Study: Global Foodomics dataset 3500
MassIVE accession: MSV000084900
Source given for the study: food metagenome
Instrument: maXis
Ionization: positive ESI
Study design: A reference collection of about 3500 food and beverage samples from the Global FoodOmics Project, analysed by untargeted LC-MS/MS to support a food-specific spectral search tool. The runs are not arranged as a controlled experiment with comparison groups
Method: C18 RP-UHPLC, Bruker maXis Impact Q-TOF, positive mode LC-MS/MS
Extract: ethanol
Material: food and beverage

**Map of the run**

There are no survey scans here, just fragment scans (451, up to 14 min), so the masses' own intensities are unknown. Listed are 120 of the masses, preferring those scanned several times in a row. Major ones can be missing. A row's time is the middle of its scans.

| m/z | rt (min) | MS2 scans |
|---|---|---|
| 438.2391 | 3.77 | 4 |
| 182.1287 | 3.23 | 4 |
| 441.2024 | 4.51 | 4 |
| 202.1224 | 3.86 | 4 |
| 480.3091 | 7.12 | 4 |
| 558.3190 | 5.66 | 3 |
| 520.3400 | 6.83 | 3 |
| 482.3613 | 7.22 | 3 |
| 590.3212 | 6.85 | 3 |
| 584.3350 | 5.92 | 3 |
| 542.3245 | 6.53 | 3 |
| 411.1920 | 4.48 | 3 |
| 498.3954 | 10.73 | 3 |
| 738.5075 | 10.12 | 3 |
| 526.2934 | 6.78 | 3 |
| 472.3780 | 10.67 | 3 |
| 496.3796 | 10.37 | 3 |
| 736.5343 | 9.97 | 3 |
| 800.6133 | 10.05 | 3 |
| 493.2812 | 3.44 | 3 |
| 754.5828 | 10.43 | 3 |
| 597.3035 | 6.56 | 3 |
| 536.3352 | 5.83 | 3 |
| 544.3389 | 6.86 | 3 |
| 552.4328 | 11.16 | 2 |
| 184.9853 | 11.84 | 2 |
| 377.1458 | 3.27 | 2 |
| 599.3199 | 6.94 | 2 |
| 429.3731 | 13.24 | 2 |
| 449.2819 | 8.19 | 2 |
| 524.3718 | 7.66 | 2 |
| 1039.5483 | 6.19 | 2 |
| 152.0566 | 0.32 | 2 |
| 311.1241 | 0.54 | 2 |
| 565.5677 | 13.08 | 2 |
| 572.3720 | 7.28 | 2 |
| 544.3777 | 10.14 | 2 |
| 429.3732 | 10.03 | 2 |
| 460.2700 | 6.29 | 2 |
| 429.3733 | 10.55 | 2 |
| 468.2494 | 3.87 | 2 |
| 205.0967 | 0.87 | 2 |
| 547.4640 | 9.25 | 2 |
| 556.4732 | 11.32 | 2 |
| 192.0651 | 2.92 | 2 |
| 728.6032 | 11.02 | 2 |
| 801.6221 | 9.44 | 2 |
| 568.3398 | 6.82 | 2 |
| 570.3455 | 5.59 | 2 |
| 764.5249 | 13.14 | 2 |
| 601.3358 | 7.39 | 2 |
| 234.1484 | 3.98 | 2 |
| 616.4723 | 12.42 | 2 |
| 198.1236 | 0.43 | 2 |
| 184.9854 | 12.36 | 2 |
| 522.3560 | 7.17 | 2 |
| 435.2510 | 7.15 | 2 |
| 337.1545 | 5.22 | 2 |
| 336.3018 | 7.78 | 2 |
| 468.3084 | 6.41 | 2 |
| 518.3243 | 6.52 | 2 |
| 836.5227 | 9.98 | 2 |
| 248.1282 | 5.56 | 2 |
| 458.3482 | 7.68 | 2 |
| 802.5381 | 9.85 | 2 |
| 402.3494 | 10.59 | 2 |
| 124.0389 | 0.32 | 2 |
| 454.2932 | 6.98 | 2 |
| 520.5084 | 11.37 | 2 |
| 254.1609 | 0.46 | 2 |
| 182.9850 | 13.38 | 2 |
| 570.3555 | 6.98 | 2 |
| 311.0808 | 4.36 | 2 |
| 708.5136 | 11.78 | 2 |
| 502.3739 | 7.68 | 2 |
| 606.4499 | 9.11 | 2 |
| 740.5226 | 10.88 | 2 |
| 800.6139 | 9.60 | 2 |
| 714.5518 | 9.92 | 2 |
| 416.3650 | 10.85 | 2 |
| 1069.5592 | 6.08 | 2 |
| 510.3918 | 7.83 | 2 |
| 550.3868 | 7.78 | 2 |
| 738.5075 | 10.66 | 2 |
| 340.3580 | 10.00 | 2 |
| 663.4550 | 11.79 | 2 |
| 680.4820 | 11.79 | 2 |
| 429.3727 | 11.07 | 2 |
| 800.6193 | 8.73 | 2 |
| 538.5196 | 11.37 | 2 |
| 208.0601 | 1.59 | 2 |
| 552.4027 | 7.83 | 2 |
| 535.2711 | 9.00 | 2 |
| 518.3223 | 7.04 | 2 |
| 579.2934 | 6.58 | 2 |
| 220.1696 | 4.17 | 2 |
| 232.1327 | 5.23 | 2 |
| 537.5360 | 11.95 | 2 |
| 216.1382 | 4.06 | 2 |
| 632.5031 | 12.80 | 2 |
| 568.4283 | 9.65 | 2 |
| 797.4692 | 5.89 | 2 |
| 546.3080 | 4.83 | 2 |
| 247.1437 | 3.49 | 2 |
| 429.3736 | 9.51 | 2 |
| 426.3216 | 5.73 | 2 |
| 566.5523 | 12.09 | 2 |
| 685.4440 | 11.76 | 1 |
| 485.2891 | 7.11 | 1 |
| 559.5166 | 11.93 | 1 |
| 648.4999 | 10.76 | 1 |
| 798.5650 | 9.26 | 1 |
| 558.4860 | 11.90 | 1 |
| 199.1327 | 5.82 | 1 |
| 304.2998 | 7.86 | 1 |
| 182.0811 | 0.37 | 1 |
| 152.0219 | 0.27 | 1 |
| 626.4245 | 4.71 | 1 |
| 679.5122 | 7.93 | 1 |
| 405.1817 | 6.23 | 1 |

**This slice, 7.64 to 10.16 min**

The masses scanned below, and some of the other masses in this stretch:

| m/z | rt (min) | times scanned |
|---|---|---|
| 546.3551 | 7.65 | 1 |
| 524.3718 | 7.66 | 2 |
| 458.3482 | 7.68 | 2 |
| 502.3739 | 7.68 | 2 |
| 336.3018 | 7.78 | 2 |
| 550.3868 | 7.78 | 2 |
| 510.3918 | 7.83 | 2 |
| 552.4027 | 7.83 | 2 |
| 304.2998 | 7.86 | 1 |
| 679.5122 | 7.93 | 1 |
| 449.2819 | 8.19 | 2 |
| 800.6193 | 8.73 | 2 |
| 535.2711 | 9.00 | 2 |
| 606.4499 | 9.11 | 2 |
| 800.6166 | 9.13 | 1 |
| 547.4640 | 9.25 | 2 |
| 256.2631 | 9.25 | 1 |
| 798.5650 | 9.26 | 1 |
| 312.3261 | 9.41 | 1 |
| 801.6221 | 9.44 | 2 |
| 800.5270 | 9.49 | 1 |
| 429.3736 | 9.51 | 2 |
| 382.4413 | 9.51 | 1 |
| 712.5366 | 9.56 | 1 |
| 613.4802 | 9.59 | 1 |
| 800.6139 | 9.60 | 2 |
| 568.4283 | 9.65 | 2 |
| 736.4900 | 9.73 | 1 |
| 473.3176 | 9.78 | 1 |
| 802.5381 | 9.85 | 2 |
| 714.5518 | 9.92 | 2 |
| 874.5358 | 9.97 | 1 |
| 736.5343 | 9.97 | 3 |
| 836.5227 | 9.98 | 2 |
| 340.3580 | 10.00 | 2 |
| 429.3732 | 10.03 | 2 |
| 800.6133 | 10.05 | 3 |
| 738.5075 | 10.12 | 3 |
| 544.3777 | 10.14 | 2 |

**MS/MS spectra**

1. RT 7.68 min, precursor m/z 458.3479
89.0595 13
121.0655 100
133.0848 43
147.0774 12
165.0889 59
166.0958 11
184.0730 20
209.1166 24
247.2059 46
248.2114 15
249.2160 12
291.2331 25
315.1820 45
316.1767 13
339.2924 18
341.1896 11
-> Ion C25H48NO6+, likely [M+NH4]+ of C25H44O6; structure open. Class: Benzene and substituted derivatives. A better scan would help confirm this.
Candidates for C25H44O6 [M+NH4]+, with the chance of each: CCCCCCC(C)(C)c1ccc(OCCOCCOCCOCCOCCO)cc1, p=0.26; CCCCCCCCCc1ccc(OCCOCCOCCOCCOCCO)cc1, p=0.13; something else, p=0.61
Peak assignments: m/z 121.0655 C8H9O+; m/z 209.1166 C12H17O3+; m/z 247.2059 C17H27O+; m/z 339.2924 C24H37N+•

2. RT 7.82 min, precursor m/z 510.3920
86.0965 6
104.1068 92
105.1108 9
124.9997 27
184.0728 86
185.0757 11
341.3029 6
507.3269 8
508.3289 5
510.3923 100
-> Likely the lipid LPC O-18:0 (C26H56NO6P, [M+H]+).
Peak assignments: m/z 86.0965 C5H12N+; m/z 104.1068 C5H14NO+; m/z 124.9997 C2H6O4P+; m/z 184.0728 C5H15NO4P+; m/z 341.3029 C21H41O3+; m/z 510.3923 precursor

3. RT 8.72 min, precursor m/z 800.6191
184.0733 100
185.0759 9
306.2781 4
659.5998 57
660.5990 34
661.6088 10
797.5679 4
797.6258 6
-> Ion formula C45H87NO8P+; adduct and structure open. Class: Glycerophospholipids.
Peak assignments: m/z 184.0733 C5H15NO4P+; m/z 306.2781 C20H36NO+; m/z 661.6088 C43H81O4+

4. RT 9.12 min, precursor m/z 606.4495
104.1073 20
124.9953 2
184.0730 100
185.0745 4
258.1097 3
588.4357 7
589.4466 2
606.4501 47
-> Lipid: LPC 24:1 (C32H64NO7P, [M+H]+).
Peak assignments: m/z 104.1073 C5H14NO+; m/z 184.0730 C5H15NO4P+; m/z 588.4357 C32H63NO6P+ loss of H2O; m/z 606.4501 precursor

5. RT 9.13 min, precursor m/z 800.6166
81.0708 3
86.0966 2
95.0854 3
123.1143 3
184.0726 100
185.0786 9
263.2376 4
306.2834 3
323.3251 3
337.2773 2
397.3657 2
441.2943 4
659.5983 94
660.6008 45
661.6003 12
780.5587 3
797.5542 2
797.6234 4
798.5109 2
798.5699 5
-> Ion formula C45H87NO8P+; adduct and structure open. Class: Glycerophospholipids.
Peak assignments: m/z 184.0726 C5H15NO4P+; m/z 659.5983 C43H79O4+

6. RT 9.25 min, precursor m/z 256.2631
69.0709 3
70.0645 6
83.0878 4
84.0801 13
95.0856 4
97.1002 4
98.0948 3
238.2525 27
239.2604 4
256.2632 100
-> Ion formula C16H34NO+; adduct and structure open. May be an in-source fragment.
Peak assignments: m/z 70.0645 C4H8N+; m/z 84.0801 C5H10N+; m/z 95.0856 C7H11+; m/z 97.1002 C7H13+; m/z 238.2525 C16H32N+ loss of H2O; m/z 256.2632 precursor

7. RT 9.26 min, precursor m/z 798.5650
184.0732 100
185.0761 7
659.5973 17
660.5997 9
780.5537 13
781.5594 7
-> Lipid PC 36:4;O (C44H80NO9P, [M+H]+); chains and positions are not fixed.
Peak assignments: m/z 184.0732 C5H15NO4P+; m/z 659.5973 C43H79O4+; m/z 780.5537 C44H79NO8P+ loss of H2O

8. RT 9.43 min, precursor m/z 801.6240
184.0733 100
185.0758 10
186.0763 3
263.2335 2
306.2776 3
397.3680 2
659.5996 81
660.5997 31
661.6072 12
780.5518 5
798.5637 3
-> Tentative composition C45H87NO8P+. The selected precursor is its M+1 isotope peak.

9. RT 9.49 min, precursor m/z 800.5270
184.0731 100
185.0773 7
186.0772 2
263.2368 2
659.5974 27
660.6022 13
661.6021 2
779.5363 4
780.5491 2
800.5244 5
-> Lipid: PC 38:9 (C46H74NO8P, [M+H]+).
Peak assignments: m/z 184.0731 C5H15NO4P+; m/z 800.5244 precursor

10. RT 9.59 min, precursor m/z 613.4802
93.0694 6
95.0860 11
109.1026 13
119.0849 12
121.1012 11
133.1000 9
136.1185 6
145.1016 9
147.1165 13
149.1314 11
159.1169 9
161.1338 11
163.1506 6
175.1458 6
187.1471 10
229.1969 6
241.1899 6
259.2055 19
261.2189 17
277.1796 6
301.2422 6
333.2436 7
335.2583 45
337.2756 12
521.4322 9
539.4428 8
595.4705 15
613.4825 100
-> Ion C39H65O5+, likely [M+H]+ of C39H64O5; structure open. Class: Glycerolipids.
Peak assignments: m/z 93.0694 C7H9+; m/z 95.0860 C7H11+; m/z 119.0849 C9H11+; m/z 121.1012 C9H13+; m/z 133.1000 C10H13+; m/z 145.1016 C11H13+; m/z 147.1165 C11H15+; m/z 149.1314 C11H17+; m/z 159.1169 C12H15+; m/z 187.1471 C14H19+; m/z 259.2055 C18H27O+; m/z 277.1796 C17H25O3+; m/z 335.2583 C21H35O3+; m/z 521.4322 C36H57O2+ loss of C3H8O3; m/z 539.4428 C36H59O3+ loss of C3H6O2; m/z 595.4705 C39H63O4+ loss of H2O; m/z 613.4825 precursor

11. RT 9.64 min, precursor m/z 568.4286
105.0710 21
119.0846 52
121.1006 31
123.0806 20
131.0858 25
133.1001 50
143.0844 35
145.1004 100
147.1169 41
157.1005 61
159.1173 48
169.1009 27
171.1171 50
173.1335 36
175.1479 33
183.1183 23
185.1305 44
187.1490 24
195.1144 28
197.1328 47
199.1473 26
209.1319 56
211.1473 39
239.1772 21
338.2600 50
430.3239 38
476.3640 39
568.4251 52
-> Low-mass fragments fit 171.1171 C13H15+, 169.1009 C13H13+, 159.1173 C12H15+, 157.1005 C12H13+, 147.1169 C11H15+, 145.1004 C11H13+, 131.0858 C10H11+, 123.0806 C8H11O+, 121.1006 C9H13+, 119.0846 C9H11+. No confident formula. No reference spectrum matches.

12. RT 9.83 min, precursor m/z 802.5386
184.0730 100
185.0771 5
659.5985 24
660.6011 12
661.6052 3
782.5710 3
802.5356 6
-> PC 38:8, C46H76NO8P, [M+H]+; phosphatidylcholine by its class-specific fragments. Only the total of carbons and double bonds is known.
Peak assignments: m/z 184.0730 C5H15NO4P+; m/z 802.5356 precursor

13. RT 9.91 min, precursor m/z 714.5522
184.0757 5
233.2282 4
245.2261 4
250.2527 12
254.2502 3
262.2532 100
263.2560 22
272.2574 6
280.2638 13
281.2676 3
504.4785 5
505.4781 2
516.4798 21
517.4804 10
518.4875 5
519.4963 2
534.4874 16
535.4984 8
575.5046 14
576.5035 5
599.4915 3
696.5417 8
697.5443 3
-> Tentatively the lipid HexCer 34:2;O3 (C40H75NO9, [M+H]+).
Peak assignments: m/z 184.0757 C12H10NO+; m/z 250.2527 C17H32N+; m/z 262.2532 C18H32N+; m/z 272.2574 C16H34NO2+; m/z 280.2638 C18H34NO+; m/z 504.4785 C33H62NO2+; m/z 534.4874 C34H64NO3+; m/z 575.5046 C37H67O4+; m/z 696.5417 C40H74NO8+ loss of H2O

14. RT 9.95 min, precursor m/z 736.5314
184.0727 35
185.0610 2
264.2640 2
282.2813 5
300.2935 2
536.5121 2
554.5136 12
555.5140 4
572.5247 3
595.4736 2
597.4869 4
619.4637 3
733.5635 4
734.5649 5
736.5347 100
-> Comes out with scan 13, and the two masses fit one molecule, C40H75NO9, as [M+H]+ there and [M+Na]+ here. Without that clue: Level 3: PC O-34:6 | C42H74NO7P | [M+H]+.
Peak assignments: m/z 184.0727 C5H15NO4P+; m/z 554.5136 C34H68NO4+; m/z 595.4736 C39H63O4+; m/z 736.5347 precursor

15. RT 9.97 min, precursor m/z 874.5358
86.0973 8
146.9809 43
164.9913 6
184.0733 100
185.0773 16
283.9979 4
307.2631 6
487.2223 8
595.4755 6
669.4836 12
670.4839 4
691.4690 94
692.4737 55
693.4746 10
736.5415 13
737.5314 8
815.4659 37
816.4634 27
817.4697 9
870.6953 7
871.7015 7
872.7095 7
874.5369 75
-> Ion formula C50H78NNaO8P+; adduct and structure open. Class: Glycerophospholipids.
Peak assignments: m/z 86.0973 C5H12N+; m/z 146.9809 C2H5NaO4P+; m/z 164.9913 C2H7NaO5P+; m/z 307.2631 C20H35O2+; m/z 874.5369 precursor

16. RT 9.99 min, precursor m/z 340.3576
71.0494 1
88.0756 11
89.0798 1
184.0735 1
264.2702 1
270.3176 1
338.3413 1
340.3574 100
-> Ion C22H46NO+, likely [M+H]+ of C22H45NO; structure open.
Candidates for C22H45NO [M+H]+, with the chance of each: N-octadecylbutanamide, CCCCCCCCCCCCCCCCCCNC(=O)CCC, p=0.11; 4-octadecylmorpholine, CCCCCCCCCCCCCCCCCCN1CCOCC1, p=0.06; 2-methyl-N-octadecylpropanamide, CCCCCCCCCCCCCCCCCCNC(=O)C(C)C, p=0.03; something else, p=0.80
Peak assignments: m/z 71.0494 C4H7O+; m/z 88.0756 C4H10NO+; m/z 340.3574 precursor

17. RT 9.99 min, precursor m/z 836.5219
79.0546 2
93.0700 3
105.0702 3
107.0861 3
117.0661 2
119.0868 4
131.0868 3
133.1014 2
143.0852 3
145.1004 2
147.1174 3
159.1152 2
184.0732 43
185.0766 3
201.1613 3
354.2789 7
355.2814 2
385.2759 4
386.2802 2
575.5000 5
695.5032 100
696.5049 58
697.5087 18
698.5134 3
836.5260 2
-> Ion formula C49H75NO8P+; adduct and structure open. Class: Glycerophospholipids.
Peak assignments: m/z 184.0732 C5H15NO4P+; m/z 354.2789 C24H36NO+; m/z 575.5000 C37H67O4+; m/z 695.5032 C47H67O4+; m/z 836.5260 precursor

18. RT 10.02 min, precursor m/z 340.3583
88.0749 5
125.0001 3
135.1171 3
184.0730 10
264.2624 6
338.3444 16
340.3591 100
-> Low-mass fragments fit 135.1171 C10H15+, 88.0749 C4H10NO+. No confident formula. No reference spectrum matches.

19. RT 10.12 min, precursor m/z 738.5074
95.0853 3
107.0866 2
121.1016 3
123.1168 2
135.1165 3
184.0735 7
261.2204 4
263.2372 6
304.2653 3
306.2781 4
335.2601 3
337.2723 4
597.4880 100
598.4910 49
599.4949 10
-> Ion formula C41H73NO8P+; adduct and structure open. Class: Glycerophospholipids.
Peak assignments: m/z 184.0735 C5H15NO4P+; m/z 263.2372 C18H31O+; m/z 597.4880 C39H65O4+

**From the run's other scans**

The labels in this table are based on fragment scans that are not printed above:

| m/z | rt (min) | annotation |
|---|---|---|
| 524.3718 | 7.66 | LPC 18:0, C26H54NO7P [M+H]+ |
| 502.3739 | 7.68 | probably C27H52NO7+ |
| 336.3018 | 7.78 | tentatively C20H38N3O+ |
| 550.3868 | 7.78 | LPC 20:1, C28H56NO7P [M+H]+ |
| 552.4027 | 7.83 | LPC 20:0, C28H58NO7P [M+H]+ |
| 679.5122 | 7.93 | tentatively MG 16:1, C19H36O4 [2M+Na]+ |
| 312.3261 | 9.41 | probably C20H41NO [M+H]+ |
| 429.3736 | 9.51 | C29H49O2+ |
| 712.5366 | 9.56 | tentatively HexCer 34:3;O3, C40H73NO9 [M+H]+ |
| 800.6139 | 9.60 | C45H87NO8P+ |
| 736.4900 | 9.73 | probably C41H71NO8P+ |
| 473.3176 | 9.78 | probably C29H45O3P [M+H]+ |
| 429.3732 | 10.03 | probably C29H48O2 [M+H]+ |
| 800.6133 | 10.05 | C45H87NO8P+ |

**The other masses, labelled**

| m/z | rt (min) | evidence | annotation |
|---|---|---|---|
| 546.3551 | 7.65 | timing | probably [M+Na]+ of the molecule that gives 524.3718 (LPC 18:0) |
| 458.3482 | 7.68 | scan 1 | probably C25H44O6 [M+NH4]+ |
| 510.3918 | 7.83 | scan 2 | likely LPC O-18:0, C26H56NO6P [M+H]+ |
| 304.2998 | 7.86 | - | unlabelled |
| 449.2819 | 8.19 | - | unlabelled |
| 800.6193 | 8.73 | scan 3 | C45H87NO8P+ |
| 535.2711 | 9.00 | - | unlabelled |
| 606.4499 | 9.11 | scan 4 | LPC 24:1, C32H64NO7P [M+H]+ |
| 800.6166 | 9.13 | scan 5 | C45H87NO8P+ |
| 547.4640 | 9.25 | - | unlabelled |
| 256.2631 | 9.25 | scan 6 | C16H34NO+ |
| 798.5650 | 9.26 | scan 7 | PC 36:4;O, C44H80NO9P [M+H]+ |
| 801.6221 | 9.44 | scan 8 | perhaps an isotope peak of C45H87NO8P+ |
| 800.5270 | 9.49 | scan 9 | PC 38:9, C46H74NO8P [M+H]+ |
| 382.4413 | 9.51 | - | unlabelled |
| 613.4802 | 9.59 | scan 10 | probably C39H64O5 [M+H]+ |
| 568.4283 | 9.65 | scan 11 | unlabelled |
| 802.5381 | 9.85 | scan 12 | PC 38:8, C46H76NO8P [M+H]+ |
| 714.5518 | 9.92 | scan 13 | tentatively HexCer 34:2;O3, C40H75NO9 [M+H]+ |
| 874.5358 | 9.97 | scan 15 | C50H78NNaO8P+ |
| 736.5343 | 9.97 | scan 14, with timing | PC O-34:6, C42H74NO7P [M+H]+, though it may just be [M+Na]+ of the molecule that gives 714.5518 (tentatively HexCer 34:2;O3) |
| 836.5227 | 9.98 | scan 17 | C49H75NO8P+ |
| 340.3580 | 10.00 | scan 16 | probably C22H45NO [M+H]+ |
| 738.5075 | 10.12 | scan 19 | C41H73NO8P+ |
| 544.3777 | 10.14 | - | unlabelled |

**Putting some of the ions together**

- At 7.66 min, 2 masses probably come from one molecule, LPC 18:0 (C26H54NO7P): 524.3718 [M+H]+ and 546.3551 [M+Na]+.